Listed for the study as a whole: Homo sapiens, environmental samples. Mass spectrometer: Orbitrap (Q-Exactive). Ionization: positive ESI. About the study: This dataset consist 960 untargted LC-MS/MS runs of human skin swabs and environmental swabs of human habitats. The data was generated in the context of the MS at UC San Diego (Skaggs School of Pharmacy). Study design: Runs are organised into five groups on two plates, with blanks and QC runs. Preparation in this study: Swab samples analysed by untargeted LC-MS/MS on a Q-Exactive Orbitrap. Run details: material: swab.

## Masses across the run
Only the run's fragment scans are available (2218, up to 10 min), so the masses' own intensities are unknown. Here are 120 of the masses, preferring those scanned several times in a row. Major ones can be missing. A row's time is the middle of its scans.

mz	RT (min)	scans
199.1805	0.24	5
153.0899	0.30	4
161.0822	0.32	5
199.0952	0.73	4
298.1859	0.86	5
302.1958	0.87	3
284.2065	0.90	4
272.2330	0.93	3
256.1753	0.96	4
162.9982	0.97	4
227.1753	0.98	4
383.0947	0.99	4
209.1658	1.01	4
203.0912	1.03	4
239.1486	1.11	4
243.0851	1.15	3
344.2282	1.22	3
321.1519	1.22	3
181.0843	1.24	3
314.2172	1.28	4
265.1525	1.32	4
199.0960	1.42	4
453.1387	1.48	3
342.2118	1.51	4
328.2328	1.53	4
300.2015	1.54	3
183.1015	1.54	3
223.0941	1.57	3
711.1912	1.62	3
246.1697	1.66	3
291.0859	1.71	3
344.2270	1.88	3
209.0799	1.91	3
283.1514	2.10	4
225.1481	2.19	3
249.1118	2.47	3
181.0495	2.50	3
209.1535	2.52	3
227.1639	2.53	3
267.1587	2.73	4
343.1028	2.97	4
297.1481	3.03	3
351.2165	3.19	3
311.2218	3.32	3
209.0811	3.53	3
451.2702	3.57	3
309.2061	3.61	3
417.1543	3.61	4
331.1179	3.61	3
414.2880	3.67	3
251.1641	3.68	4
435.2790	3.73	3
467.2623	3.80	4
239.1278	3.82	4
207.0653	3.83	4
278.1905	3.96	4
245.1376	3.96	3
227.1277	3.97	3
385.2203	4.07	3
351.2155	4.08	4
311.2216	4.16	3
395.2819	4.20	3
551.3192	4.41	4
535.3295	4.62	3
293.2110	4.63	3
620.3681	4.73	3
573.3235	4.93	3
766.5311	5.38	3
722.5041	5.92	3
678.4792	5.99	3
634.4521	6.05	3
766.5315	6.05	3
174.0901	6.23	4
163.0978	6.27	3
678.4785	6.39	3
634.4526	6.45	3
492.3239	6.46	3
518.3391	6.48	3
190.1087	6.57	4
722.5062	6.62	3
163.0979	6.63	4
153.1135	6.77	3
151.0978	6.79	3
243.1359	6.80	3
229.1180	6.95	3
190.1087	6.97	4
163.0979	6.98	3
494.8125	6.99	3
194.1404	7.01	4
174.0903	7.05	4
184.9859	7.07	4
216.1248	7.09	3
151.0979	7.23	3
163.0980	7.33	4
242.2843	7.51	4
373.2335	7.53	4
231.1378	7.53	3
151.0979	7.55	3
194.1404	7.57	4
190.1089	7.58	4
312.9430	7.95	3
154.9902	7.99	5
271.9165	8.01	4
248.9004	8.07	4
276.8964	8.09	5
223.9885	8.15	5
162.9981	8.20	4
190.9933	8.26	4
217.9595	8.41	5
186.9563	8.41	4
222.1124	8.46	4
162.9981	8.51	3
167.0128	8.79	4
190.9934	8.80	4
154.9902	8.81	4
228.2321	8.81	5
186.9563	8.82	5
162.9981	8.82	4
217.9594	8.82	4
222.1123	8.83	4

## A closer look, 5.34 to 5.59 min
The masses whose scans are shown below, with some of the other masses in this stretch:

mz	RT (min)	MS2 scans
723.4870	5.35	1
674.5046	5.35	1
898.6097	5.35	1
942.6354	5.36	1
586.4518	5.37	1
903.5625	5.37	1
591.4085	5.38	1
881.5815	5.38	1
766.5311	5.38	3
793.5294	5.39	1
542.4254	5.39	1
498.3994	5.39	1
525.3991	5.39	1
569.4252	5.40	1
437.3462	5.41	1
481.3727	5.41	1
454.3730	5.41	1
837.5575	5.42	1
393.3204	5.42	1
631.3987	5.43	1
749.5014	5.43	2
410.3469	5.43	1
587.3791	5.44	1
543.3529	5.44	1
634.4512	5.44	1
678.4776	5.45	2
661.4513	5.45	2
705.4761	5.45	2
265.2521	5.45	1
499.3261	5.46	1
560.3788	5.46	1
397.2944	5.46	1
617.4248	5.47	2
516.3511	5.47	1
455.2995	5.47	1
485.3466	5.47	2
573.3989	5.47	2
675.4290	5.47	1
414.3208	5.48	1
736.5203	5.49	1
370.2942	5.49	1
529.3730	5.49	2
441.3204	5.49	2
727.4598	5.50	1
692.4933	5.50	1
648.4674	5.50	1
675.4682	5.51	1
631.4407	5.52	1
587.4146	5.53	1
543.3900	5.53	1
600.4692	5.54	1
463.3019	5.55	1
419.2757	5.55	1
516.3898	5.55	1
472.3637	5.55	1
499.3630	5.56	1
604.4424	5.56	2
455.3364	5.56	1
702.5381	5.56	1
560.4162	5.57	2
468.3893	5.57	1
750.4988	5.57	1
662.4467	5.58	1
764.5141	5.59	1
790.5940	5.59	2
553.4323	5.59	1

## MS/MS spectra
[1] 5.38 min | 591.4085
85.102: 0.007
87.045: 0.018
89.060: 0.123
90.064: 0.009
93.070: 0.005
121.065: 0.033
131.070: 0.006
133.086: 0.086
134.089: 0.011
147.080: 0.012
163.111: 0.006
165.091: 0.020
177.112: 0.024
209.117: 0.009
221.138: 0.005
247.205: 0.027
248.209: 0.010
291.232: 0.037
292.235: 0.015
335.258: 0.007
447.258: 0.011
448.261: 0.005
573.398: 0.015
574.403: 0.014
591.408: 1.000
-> Likely formula C29H60O10 ([M+Na]+, ion C29H60NaO10+). Likely class: Organooxygen compounds. Another ion of the same compound would help confirm this.

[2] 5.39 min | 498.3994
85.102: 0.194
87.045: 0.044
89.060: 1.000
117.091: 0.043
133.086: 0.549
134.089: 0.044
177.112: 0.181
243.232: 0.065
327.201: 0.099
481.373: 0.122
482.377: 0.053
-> Peaks explained: 89.060 C4H9O2+, 85.102 C6H13+. [M+NH4]+ of C25H52O8; a weak lead is CCCCCCCCCCCOCCOCCOCCOCCOCCOCCOCCO or something close to it. Likely class: Organooxygen compounds.

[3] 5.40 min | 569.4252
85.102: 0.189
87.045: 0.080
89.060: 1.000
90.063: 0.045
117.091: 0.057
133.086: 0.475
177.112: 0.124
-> Elutes with scan 1, and the two masses fit one molecule, C29H60O10, as [M+Na]+ there and [M+H]+ here. Peaks explained: 177.112 C8H17O4+, 117.091 C6H13O2+, 89.060 C4H9O2+, 87.045 C4H7O2+, 85.102 C6H13+. [M+H]+ of C29H60O10; a weak lead is CCCCCCCCCCCOCCOCCOCCOCCOCCOCCOCCOCCOCCO or something close to it. Likely class: Organooxygen compounds.

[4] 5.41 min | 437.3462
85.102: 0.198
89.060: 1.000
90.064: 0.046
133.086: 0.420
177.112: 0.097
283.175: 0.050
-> Fragments: 283.175 C12H27O7+, 177.112 C8H17O4+, 89.060 C4H9O2+, 85.102 C6H13+. Likely formula C23H48O7 ([M+H]+, ion C23H49O7+). Likely class: Organooxygen compounds.
Possible structures for C23H48O7 [M+H]+ (probability): CCCCCCCCCCCOCCOCCOCCOCCOCCOCCO, p=0.56 | something else, p=0.44

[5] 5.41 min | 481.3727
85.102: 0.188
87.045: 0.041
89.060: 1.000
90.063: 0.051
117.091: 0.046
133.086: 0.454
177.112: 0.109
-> Elutes with scan 2, and the two masses fit one molecule, C25H52O8, as [M+NH4]+ there and [M+H]+ here. So this ion is probably C25H53O8+.

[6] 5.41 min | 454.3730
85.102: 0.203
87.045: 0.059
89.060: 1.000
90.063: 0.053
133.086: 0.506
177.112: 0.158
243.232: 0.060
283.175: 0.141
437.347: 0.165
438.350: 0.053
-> Comes out with scan 4, and together they fit one molecule, C23H48O7, as [M+H]+ there and [M+NH4]+ here. Assigned ions: 437.347 C23H49O7+, 177.112 C8H17O4+, 89.060 C4H9O2+, 85.102 C6H13+. [M+NH4]+ of C23H48O7; a weak lead is CCCCCCCCCCCOCCOCCOCCOCCOCCOCCO or something close to it. Likely class: Organooxygen compounds.

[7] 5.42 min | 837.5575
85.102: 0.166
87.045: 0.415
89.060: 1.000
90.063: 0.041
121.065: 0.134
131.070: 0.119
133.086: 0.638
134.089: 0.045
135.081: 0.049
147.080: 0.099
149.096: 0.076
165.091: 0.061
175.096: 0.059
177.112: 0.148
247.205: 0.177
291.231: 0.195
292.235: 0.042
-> Assigned product ions: 291.231 C19H31O2+, 89.060 C4H9O2+, 87.045 C4H7O2+. [M+H]+ of C43H80O15; a weak lead is CCCCCCCCCc1ccc(OCCOCCOCCOCCOCCOCCOCCOCCOCCOCCOCCOCCOCCOCCO)cc1 or something close to it. Likely class: Phenol ethers.
Possible structures for C43H80O15 [M+H]+ (probability): CCCCCCCCCc1ccc(OCCOCCOCCOCCOCCOCCOCCOCCOCCOCCOCCOCCOCCOCCO)cc1, p=0.42 | CCC(C)CCC(CC)c1ccc(OCCOCCOCCOCCOCCOCCOCCOCCOCCOCCOCCOCCOCCOCCO)cc1, p=0.03 | something else, p=0.55

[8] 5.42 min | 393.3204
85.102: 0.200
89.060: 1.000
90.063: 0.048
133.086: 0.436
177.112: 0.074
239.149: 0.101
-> Fragment formulas: 239.149 C10H23O6+, 85.102 C6H13+. Ion formula C21H45O6+; adduct and structure open. Likely class: Organooxygen compounds.

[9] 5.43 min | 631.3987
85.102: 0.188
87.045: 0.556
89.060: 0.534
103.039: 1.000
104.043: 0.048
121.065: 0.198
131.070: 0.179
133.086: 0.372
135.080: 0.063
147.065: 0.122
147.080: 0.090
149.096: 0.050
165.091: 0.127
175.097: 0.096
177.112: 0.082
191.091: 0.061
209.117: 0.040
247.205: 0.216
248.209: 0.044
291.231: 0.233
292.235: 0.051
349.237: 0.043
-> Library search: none. Formula: undetermined. Low-mass fragments fit 121.065 C8H9O+, 103.039 C4H7O3+, 89.060 C4H9O2+, 87.045 C4H7O2+, 85.102 C6H13+. Commonly read as 89.060 (polyethylene glycol unit), though other structures fit.

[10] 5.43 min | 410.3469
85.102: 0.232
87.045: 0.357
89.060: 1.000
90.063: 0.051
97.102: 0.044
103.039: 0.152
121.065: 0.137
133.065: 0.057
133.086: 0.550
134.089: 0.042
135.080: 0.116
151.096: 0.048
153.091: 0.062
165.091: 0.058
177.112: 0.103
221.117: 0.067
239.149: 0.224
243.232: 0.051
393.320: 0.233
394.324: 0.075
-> Assigned product ions: 393.320 C21H45O6+, 87.045 C4H7O2+, 85.102 C6H13+. [M+NH4]+ of C21H44O6; a weak lead is 2-[2-[2-[2-(2-undecoxyethoxy)ethoxy]ethoxy]ethoxy]ethanol, CCCCCCCCCCCOCCOCCOCCOCCOCCO or something close to it. Likely class: Organooxygen compounds.

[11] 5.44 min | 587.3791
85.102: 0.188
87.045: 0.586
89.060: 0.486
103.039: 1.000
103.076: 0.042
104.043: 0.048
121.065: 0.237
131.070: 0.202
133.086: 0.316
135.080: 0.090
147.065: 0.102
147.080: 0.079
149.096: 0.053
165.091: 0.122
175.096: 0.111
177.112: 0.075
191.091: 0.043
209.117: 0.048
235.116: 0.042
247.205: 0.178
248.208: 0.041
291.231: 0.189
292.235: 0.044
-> Fragment formulas: 103.039 C4H7O3+, 89.060 C4H9O2+, 87.045 C4H7O2+. Likely CCCCCCCCCc1ccc(OCCOCCOCCOCCOCCOCCOCCOCC(=O)O)cc1 (C31H54O10, [M+H]+).
Possible structures for C31H54O10 [M+H]+ (probability): CCCCCCCCCc1ccc(OCCOCCOCCOCCOCCOCCOCCOCC(=O)O)cc1, p=0.71 | something else, p=0.29

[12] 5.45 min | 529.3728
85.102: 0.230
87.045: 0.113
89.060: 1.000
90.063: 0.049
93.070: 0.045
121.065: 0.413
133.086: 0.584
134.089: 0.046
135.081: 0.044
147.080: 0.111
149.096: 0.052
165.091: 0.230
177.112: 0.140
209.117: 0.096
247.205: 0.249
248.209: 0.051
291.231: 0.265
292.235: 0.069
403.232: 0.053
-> Assigned ions: 291.231 C19H31O2+, 247.205 C17H27O+, 121.065 C8H9O+. Ion formula C29H53O8+; adduct and structure open.

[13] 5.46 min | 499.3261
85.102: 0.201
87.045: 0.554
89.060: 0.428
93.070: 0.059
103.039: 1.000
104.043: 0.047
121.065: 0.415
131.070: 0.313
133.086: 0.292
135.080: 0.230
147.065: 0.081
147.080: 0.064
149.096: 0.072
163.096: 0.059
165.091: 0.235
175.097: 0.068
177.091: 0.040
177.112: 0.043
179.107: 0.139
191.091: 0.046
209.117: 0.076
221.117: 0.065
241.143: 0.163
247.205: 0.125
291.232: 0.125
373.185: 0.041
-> Fragment formulas: 131.070 C6H11O3+, 121.065 C8H9O+, 103.039 C4H7O3+, 87.045 C4H7O2+. Tentatively CCCCCCCCCc1ccc(OCCOCCOCCOCCOCCOCC(=O)O)cc1 (C27H46O8, [M+H]+).
Possible structures for C27H46O8 [M+H]+ (probability): CCCCCCCCCc1ccc(OCCOCCOCCOCCOCCOCC(=O)O)cc1, p=0.57 | something else, p=0.43

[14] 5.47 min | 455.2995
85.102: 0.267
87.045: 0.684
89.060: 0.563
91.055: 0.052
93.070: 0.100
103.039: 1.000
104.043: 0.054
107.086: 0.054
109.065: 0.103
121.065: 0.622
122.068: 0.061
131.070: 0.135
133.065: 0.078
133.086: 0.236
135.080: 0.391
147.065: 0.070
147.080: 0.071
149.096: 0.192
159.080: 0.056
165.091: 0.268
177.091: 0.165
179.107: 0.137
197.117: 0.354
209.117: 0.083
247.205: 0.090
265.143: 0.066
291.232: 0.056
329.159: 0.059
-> Assigned ions: 121.065 C8H9O+, 103.039 C4H7O3+, 87.045 C4H7O2+. Likely formula C25H42O7 ([M+H]+, ion C25H43O7+).
Possible structures for C25H42O7 [M+H]+ (probability): CCCCCCCCCc1ccc(OCCOCCOCCOCCOCC(=O)O)cc1, p=0.43 | CCC(C)CCC(CC)c1ccc(OCCOCCOCCOCCOCC(=O)O)cc1, p=0.07 | something else, p=0.50

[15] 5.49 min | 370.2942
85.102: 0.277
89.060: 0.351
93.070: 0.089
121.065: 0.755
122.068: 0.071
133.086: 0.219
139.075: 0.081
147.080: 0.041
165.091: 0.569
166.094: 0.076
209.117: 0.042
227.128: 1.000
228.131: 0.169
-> Fragment formulas: 227.128 C12H19O4+, 165.091 C10H13O2+, 121.065 C8H9O+. Likely formula C21H36O4 ([M+NH4]+, ion C21H40NO4+). Likely class: Phenol ethers.
Possible structures for C21H36O4 [M+NH4]+ (probability): CCCCCCC(C)(C)c1ccc(OCCOCCOCCO)cc1, p=0.29 | something else, p=0.71

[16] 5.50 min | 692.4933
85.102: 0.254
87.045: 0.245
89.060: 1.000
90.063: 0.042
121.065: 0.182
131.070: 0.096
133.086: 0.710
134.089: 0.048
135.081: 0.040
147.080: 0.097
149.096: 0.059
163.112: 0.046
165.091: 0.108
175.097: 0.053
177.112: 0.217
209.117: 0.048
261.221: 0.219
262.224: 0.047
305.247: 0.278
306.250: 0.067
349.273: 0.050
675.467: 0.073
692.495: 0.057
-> Fragment formulas: 305.247 C20H33O2+, 89.060 C4H9O2+, 85.102 C6H13+. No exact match. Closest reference: Nonoxynol-9, CCCCCCCCCc1ccc(OCCOCCOCCOCCOCCOCCOCCOCCOCCO)cc1 ([M+NH4]+ 634.4525), shifted by +58.0419 (+C3H6O). So [M+NH4]+ of C36H66O11. The scaffold is a hypothesis.

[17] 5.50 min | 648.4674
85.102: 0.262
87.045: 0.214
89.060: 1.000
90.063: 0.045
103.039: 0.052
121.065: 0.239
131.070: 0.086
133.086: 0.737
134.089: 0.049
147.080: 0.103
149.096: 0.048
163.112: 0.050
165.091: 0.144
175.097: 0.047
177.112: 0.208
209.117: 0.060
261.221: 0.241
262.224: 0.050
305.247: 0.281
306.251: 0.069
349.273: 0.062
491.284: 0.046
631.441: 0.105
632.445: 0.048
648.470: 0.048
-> Fragment formulas: 305.247 C20H33O2+, 261.221 C18H29O+, 85.102 C6H13+. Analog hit: Nonoxynol-9 | CCCCCCCCCc1ccc(OCCOCCOCCOCCOCCOCCOCCOCCOCCO)cc1 | [M+NH4]+ | delta +14.0157 | +CH2. Formula C34H62O10, [M+NH4]+. Most simply one more CH2 (methylated form or homolog), position undetermined. The formula is firmer than the structure.

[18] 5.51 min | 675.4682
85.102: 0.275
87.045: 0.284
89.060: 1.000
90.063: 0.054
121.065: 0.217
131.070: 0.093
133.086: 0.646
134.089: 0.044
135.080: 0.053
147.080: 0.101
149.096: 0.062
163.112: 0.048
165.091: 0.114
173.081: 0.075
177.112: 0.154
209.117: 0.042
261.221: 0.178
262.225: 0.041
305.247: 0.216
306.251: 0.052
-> Comes out with scan 16, and the two masses fit one molecule, C36H66O11, as [M+NH4]+ there and [M+H]+ here. So this ion is probably C36H67O11+.

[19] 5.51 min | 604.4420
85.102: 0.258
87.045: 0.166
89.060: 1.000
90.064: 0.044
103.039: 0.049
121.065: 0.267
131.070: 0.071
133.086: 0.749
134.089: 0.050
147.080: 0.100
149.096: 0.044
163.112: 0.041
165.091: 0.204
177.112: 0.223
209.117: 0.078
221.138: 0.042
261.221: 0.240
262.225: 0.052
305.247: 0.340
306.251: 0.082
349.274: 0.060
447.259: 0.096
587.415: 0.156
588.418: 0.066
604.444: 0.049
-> Assigned product ions: 305.247 C20H33O2+, 261.221 C18H29O+, 121.065 C8H9O+, 85.102 C6H13+. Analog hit: Nonoxynol-9 | CCCCCCCCCc1ccc(OCCOCCOCCOCCOCCOCCOCCOCCOCCO)cc1 | [M+NH4]+ | delta -30.0106 | -CH2O. Likely C32H58O9, observed as [M+NH4]+. The link is tentative.

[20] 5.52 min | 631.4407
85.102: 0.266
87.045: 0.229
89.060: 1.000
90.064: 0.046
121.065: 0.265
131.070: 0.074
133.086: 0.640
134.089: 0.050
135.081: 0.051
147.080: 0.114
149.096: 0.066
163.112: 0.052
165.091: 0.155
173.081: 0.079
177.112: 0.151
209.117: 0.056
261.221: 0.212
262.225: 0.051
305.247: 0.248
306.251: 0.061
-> Comes out with scan 17, and the two masses fit one molecule, C34H62O10, as [M+NH4]+ there and [M+H]+ here. So this ion is probably C34H63O10+.

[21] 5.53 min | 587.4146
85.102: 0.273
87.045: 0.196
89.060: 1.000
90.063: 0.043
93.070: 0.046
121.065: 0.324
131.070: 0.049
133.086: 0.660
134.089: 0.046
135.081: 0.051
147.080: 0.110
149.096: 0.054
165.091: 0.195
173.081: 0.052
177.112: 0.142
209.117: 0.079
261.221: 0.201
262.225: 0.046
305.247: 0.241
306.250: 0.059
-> Appears at about the same time as scan 19, and together they fit one molecule, C32H58O9, as [M+NH4]+ there and [M+H]+ here. The ion is then C32H59O9+.

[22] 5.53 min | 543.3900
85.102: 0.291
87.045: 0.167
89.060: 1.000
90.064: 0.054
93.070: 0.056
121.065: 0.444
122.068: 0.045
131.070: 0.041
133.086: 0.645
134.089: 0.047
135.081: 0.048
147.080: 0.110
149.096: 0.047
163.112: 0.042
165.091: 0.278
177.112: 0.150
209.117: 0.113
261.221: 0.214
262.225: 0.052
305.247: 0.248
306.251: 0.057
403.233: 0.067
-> Assigned ions: 165.091 C10H13O2+, 121.065 C8H9O+, 85.102 C6H13+. Likely formula C30H54O8 ([M+H]+, ion C30H55O8+).
Possible structures for C30H54O8 [M+H]+ (probability): CCCCCCCCCCc1ccc(OCCOCCOCCOCCOCCOCCOCCO)cc1 (in silico), p=0.11 | something else, p=0.89

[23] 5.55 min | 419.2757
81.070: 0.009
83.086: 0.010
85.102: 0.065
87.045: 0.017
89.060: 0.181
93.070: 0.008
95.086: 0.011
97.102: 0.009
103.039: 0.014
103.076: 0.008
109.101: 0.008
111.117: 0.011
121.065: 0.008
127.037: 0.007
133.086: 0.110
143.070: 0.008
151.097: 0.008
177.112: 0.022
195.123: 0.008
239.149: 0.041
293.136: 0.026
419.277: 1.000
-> Ion formula probably C23H40NaO5+. Another ion of the same compound would help confirm this.

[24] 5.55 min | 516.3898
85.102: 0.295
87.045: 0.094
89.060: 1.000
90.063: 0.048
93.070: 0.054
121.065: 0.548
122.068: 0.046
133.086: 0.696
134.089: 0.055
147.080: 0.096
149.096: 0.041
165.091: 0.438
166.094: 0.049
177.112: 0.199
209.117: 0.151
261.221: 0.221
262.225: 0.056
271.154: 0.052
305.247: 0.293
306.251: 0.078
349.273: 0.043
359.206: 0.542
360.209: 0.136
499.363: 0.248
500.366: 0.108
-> [M+NH4]+ of C28H50O7; a weak lead is CCCCCCCCCCc1ccc(OCCOCCOCCOCCOCCOCCO)cc1 or something close to it. Likely class: Benzene and substituted derivatives.
Possible structures for C28H50O7 [M+NH4]+ (probability): CCCCCCCCCCc1ccc(OCCOCCOCCOCCOCCOCCO)cc1, p=0.30 | CCCCCCCC(C)(C)c1ccc(OCCOCCOCCOCCOCCOCCO)cc1 (in silico), p=0.03 | something else, p=0.67

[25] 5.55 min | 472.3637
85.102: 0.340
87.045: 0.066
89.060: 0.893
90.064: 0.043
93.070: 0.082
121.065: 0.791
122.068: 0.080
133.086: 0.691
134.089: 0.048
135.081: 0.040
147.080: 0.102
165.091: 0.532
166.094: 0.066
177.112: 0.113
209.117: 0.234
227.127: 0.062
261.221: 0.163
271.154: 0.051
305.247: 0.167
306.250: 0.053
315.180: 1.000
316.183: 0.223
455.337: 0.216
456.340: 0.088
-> Peaks explained: 315.180 C16H27O6+, 165.091 C10H13O2+, 121.065 C8H9O+. Likely formula C26H46O6 ([M+NH4]+, ion C26H50NO6+).

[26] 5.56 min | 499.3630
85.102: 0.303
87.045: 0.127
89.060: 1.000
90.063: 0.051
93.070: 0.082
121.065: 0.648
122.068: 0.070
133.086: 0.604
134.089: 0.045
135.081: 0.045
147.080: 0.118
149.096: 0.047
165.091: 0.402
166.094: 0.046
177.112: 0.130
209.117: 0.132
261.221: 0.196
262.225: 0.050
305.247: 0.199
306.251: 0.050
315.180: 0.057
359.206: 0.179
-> Comes out with scan 24, and the two masses fit one molecule, C28H50O7, as [M+NH4]+ there and [M+H]+ here. That would make the ion C28H51O7+.
Possible structures for C28H50O7 [M+H]+ (probability): CCCCCCCCCCc1ccc(OCCOCCOCCOCCOCCOCCO)cc1, p=0.43 | something else, p=0.57

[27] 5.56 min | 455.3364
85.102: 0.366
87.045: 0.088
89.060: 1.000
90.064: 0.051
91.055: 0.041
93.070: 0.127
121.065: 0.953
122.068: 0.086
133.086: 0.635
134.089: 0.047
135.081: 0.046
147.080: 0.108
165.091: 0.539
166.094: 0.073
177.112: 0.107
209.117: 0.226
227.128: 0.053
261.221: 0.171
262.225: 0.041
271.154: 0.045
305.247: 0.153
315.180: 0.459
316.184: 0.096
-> Comes out with scan 25, and together they fit one molecule, C26H46O6, as [M+NH4]+ there and [M+H]+ here. The ion is then C26H47O6+.

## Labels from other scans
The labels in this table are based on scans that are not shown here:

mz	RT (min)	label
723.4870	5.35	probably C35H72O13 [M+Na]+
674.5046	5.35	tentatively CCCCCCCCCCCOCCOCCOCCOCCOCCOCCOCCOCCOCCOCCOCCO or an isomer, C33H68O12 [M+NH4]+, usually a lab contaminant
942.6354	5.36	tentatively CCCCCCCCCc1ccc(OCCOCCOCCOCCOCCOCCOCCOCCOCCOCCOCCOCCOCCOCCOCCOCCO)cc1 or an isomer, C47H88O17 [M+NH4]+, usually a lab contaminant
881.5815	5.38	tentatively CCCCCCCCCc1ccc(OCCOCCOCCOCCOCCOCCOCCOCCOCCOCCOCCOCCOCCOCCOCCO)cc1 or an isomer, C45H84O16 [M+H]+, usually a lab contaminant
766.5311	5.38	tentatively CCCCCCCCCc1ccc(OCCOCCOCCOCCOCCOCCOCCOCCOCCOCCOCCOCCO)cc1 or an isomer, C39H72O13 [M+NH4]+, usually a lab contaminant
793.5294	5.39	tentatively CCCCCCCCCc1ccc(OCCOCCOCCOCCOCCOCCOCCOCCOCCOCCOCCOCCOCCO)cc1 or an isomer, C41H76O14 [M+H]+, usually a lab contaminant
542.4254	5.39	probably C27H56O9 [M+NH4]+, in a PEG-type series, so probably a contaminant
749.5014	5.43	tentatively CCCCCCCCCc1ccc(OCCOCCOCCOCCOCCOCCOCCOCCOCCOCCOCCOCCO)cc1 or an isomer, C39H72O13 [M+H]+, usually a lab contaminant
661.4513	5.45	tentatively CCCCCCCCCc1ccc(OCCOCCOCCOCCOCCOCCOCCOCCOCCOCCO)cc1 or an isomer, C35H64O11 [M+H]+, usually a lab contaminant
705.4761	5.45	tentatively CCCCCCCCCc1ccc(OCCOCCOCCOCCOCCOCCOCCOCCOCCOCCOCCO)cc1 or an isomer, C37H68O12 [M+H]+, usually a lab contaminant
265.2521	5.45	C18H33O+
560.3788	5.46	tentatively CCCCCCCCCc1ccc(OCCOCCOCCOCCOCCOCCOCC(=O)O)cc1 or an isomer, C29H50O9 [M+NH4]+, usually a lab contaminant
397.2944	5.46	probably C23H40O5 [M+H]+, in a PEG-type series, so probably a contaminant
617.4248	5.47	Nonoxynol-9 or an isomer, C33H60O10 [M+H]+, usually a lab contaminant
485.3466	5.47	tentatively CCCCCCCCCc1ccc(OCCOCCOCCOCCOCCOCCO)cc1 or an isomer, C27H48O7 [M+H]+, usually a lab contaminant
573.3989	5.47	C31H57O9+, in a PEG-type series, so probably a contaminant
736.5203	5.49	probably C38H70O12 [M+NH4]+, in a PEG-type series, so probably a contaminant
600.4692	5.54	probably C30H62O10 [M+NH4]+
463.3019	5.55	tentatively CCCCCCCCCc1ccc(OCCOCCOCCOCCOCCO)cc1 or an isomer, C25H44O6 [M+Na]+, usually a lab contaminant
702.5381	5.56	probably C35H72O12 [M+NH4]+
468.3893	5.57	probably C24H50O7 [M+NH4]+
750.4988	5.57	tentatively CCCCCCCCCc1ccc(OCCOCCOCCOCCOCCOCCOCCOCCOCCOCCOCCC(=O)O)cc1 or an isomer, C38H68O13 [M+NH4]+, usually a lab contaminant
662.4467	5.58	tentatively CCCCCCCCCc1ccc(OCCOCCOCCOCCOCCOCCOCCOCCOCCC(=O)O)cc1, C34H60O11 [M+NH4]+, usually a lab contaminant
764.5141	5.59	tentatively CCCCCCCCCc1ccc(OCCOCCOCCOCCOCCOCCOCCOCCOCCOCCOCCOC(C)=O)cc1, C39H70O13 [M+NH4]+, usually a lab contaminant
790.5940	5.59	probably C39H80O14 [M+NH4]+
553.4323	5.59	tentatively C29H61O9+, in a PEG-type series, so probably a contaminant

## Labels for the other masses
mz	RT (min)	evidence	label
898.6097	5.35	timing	probably [M+NH4]+ of the molecule that gives 881.5815 (C45H84O16), usually a lab contaminant
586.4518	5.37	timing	probably [M+NH4]+ of the molecule that gives 569.4252 (tentatively CCCCCCCCCCCOCCOCCOCCOCCOCCOCCOCCOCCOCCO or an isomer), usually a lab contaminant
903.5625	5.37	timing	probably [M+Na]+ of the molecule that gives 881.5815 (C45H84O16), usually a lab contaminant
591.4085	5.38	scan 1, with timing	probably [M+Na]+ of the molecule that gives 569.4252 (tentatively CCCCCCCCCCCOCCOCCOCCOCCOCCOCCOCCOCCOCCO or an isomer), usually a lab contaminant
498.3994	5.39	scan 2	tentatively CCCCCCCCCCCOCCOCCOCCOCCOCCOCCOCCO or an isomer, C25H52O8 [M+NH4]+, usually a lab contaminant
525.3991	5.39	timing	probably [M+H]+ of the molecule that gives 542.4254 (C27H56O9), in a PEG-type series, so probably a contaminant
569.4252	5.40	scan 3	tentatively CCCCCCCCCCCOCCOCCOCCOCCOCCOCCOCCOCCOCCO or an isomer, C29H60O10 [M+H]+, usually a lab contaminant
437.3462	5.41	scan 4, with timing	probably [M+H]+ of the molecule that gives 454.3730 (tentatively CCCCCCCCCCCOCCOCCOCCOCCOCCOCCO or an isomer), usually a lab contaminant
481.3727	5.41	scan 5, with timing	probably [M+H]+ of the molecule that gives 498.3994 (tentatively CCCCCCCCCCCOCCOCCOCCOCCOCCOCCOCCO or an isomer), usually a lab contaminant
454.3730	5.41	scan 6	tentatively CCCCCCCCCCCOCCOCCOCCOCCOCCOCCO or an isomer, C23H48O7 [M+NH4]+, usually a lab contaminant
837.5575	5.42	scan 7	tentatively CCCCCCCCCc1ccc(OCCOCCOCCOCCOCCOCCOCCOCCOCCOCCOCCOCCOCCOCCO)cc1 or an isomer, C43H80O15 [M+H]+, usually a lab contaminant
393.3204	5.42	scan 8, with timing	probably [M+H]+ of the molecule that gives 410.3469 (C21H44O6), usually a lab contaminant
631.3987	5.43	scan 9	unknown
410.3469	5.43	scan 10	tentatively 2-[2-[2-[2-(2-undecoxyethoxy)ethoxy]ethoxy]ethoxy]ethanol or an isomer, C21H44O6 [M+NH4]+, usually a lab contaminant
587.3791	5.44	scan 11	likely CCCCCCCCCc1ccc(OCCOCCOCCOCCOCCOCCOCCOCC(=O)O)cc1, C31H54O10 [M+H]+, usually a lab contaminant
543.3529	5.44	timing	probably [M+H]+ of the molecule that gives 560.3788 (C29H50O9), usually a lab contaminant
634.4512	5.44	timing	probably [M+NH4]+ of the molecule that gives 617.4248 (Nonoxynol-9 or an isomer), usually a lab contaminant
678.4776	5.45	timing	probably [M+NH4]+ of the molecule that gives 661.4513 (C35H64O11), usually a lab contaminant
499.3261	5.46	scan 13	tentatively CCCCCCCCCc1ccc(OCCOCCOCCOCCOCCOCC(=O)O)cc1, C27H46O8 [M+H]+, usually a lab contaminant
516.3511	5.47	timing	probably [M+NH4]+ of the molecule that gives 499.3261 (tentatively CCCCCCCCCc1ccc(OCCOCCOCCOCCOCCOCC(=O)O)cc1), usually a lab contaminant
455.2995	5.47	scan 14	probably C25H42O7 [M+H]+
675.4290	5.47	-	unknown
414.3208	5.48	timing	probably [M+NH4]+ of the molecule that gives 397.2944 (C23H40O5), in a PEG-type series, so probably a contaminant
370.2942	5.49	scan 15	probably C21H36O4 [M+NH4]+
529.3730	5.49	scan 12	C29H53O8+, in a PEG-type series, so probably a contaminant
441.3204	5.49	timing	probably [M+H]+ of the molecule that gives 463.3019 (tentatively CCCCCCCCCc1ccc(OCCOCCOCCOCCOCCO)cc1 or an isomer), usually a lab contaminant
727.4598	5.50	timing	probably [M+Na]+ of the molecule that gives 705.4761 (C37H68O12), usually a lab contaminant
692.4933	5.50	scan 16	probably C36H66O11 [M+NH4]+, in a PEG-type series, so probably a contaminant
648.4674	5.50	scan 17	probably C34H62O10 [M+NH4]+, in a PEG-type series, so probably a contaminant
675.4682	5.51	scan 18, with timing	probably [M+H]+ of the molecule that gives 692.4933 (C36H66O11), in a PEG-type series, so probably a contaminant
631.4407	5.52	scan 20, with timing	probably [M+H]+ of the molecule that gives 648.4674 (C34H62O10), in a PEG-type series, so probably a contaminant
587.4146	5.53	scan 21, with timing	probably [M+H]+ of the molecule that gives 604.4424 (C32H58O9), in a PEG-type series, so probably a contaminant
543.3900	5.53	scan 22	probably C30H54O8 [M+H]+, in a PEG-type series, so probably a contaminant
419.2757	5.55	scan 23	tentatively C23H40NaO5+
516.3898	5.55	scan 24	tentatively CCCCCCCCCCc1ccc(OCCOCCOCCOCCOCCOCCO)cc1 or an isomer, C28H50O7 [M+NH4]+, usually a lab contaminant
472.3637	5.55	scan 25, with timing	probably [M+NH4]+ of the molecule that gives 455.3364 (C26H46O6), in a PEG-type series, so probably a contaminant
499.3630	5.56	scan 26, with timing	probably [M+H]+ of the molecule that gives 516.3898 (tentatively CCCCCCCCCCc1ccc(OCCOCCOCCOCCOCCOCCO)cc1 or an isomer), usually a lab contaminant
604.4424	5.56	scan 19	probably C32H58O9 [M+NH4]+, in a PEG-type series, so probably a contaminant
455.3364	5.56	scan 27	probably C26H46O6 [M+H]+, in a PEG-type series, so probably a contaminant
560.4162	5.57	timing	probably [M+NH4]+ of the molecule that gives 543.3900 (C30H54O8), in a PEG-type series, so probably a contaminant

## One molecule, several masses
- At 5.38 min, 3 masses probably come from one molecule, tentatively CCCCCCCCCc1ccc(OCCOCCOCCOCCOCCOCCOCCOCCOCCOCCOCCOCCOCCOCCOCCO)cc1 or an isomer (C45H84O16), usually a lab contaminant: 881.5815 [M+H]+, 903.5625 [M+Na]+ and 898.6097 [M+NH4]+.
- At 5.39 min, 2 masses probably come from one molecule, C27H56O9, in a PEG-type series, so probably a contaminant: 542.4254 [M+NH4]+ and 525.3991 [M+H]+.
- At 5.39 min, 2 masses probably come from one molecule, tentatively CCCCCCCCCCCOCCOCCOCCOCCOCCOCCOCCO or an isomer (C25H52O8), usually a lab contaminant: 498.3994 [M+NH4]+ and 481.3727 [M+H]+.
- At 5.40 min, 3 masses probably come from one molecule, tentatively CCCCCCCCCCCOCCOCCOCCOCCOCCOCCOCCOCCOCCO or an isomer (C29H60O10), usually a lab contaminant: 569.4252 [M+H]+, 591.4085 [M+Na]+ and 586.4518 [M+NH4]+.
- At 5.41 min, 2 masses probably come from one molecule, tentatively CCCCCCCCCCCOCCOCCOCCOCCOCCOCCO or an isomer (C23H48O7), usually a lab contaminant: 454.3730 [M+NH4]+ and 437.3462 [M+H]+.
- At 5.43 min, 2 masses probably come from one molecule, tentatively 2-[2-[2-[2-(2-undecoxyethoxy)ethoxy]ethoxy]ethoxy]ethanol or an isomer (C21H44O6), usually a lab contaminant: 410.3469 [M+NH4]+ and 393.3204 [M+H]+.
- At 5.45 min, 2 masses probably come from one molecule, tentatively CCCCCCCCCc1ccc(OCCOCCOCCOCCOCCOCCOCCOCCOCCOCCO)cc1 or an isomer (C35H64O11), usually a lab contaminant: 661.4513 [M+H]+ and 678.4776 [M+NH4]+.
- At 5.45 min, 2 masses probably come from one molecule, tentatively CCCCCCCCCc1ccc(OCCOCCOCCOCCOCCOCCOCCOCCOCCOCCOCCO)cc1 or an isomer (C37H68O12), usually a lab contaminant: 705.4761 [M+H]+ and 727.4598 [M+Na]+.
- At 5.46 min, 2 masses probably come from one molecule, tentatively CCCCCCCCCc1ccc(OCCOCCOCCOCCOCCOCC(=O)O)cc1 (C27H46O8), usually a lab contaminant: 499.3261 [M+H]+ and 516.3511 [M+NH4]+.
- At 5.46 min, 2 masses probably come from one molecule, tentatively CCCCCCCCCc1ccc(OCCOCCOCCOCCOCCOCCOCC(=O)O)cc1 or an isomer (C29H50O9), usually a lab contaminant: 560.3788 [M+NH4]+ and 543.3529 [M+H]+.
- At 5.46 min, 2 masses probably come from one molecule, C23H40O5, in a PEG-type series, so probably a contaminant: 397.2944 [M+H]+ and 414.3208 [M+NH4]+.
- At 5.47 min, 2 masses probably come from one molecule, Nonoxynol-9 or an isomer (C33H60O10), usually a lab contaminant: 617.4248 [M+H]+ and 634.4512 [M+NH4]+.
- At 5.50 min, 2 masses probably come from one molecule, C36H66O11, in a PEG-type series, so probably a contaminant: 692.4933 [M+NH4]+ and 675.4682 [M+H]+.
- At 5.50 min, 2 masses probably come from one molecule, C34H62O10, in a PEG-type series, so probably a contaminant: 648.4674 [M+NH4]+ and 631.4407 [M+H]+.
- At 5.53 min, 2 masses probably come from one molecule, C30H54O8, in a PEG-type series, so probably a contaminant: 543.3900 [M+H]+ and 560.4162 [M+NH4]+.
- At 5.55 min, 2 masses probably come from one molecule, tentatively CCCCCCCCCc1ccc(OCCOCCOCCOCCOCCO)cc1 or an isomer (C25H44O6), usually a lab contaminant: 463.3019 [M+Na]+ and 441.3204 [M+H]+.
- At 5.55 min, 2 masses probably come from one molecule, tentatively CCCCCCCCCCc1ccc(OCCOCCOCCOCCOCCOCCO)cc1 or an isomer (C28H50O7), usually a lab contaminant: 516.3898 [M+NH4]+ and 499.3630 [M+H]+.
- At 5.56 min, 2 masses probably come from one molecule, C32H58O9, in a PEG-type series, so probably a contaminant: 604.4424 [M+NH4]+ and 587.4146 [M+H]+.
- At 5.56 min, 2 masses probably come from one molecule, C26H46O6, in a PEG-type series, so probably a contaminant: 455.3364 [M+H]+ and 472.3637 [M+NH4]+.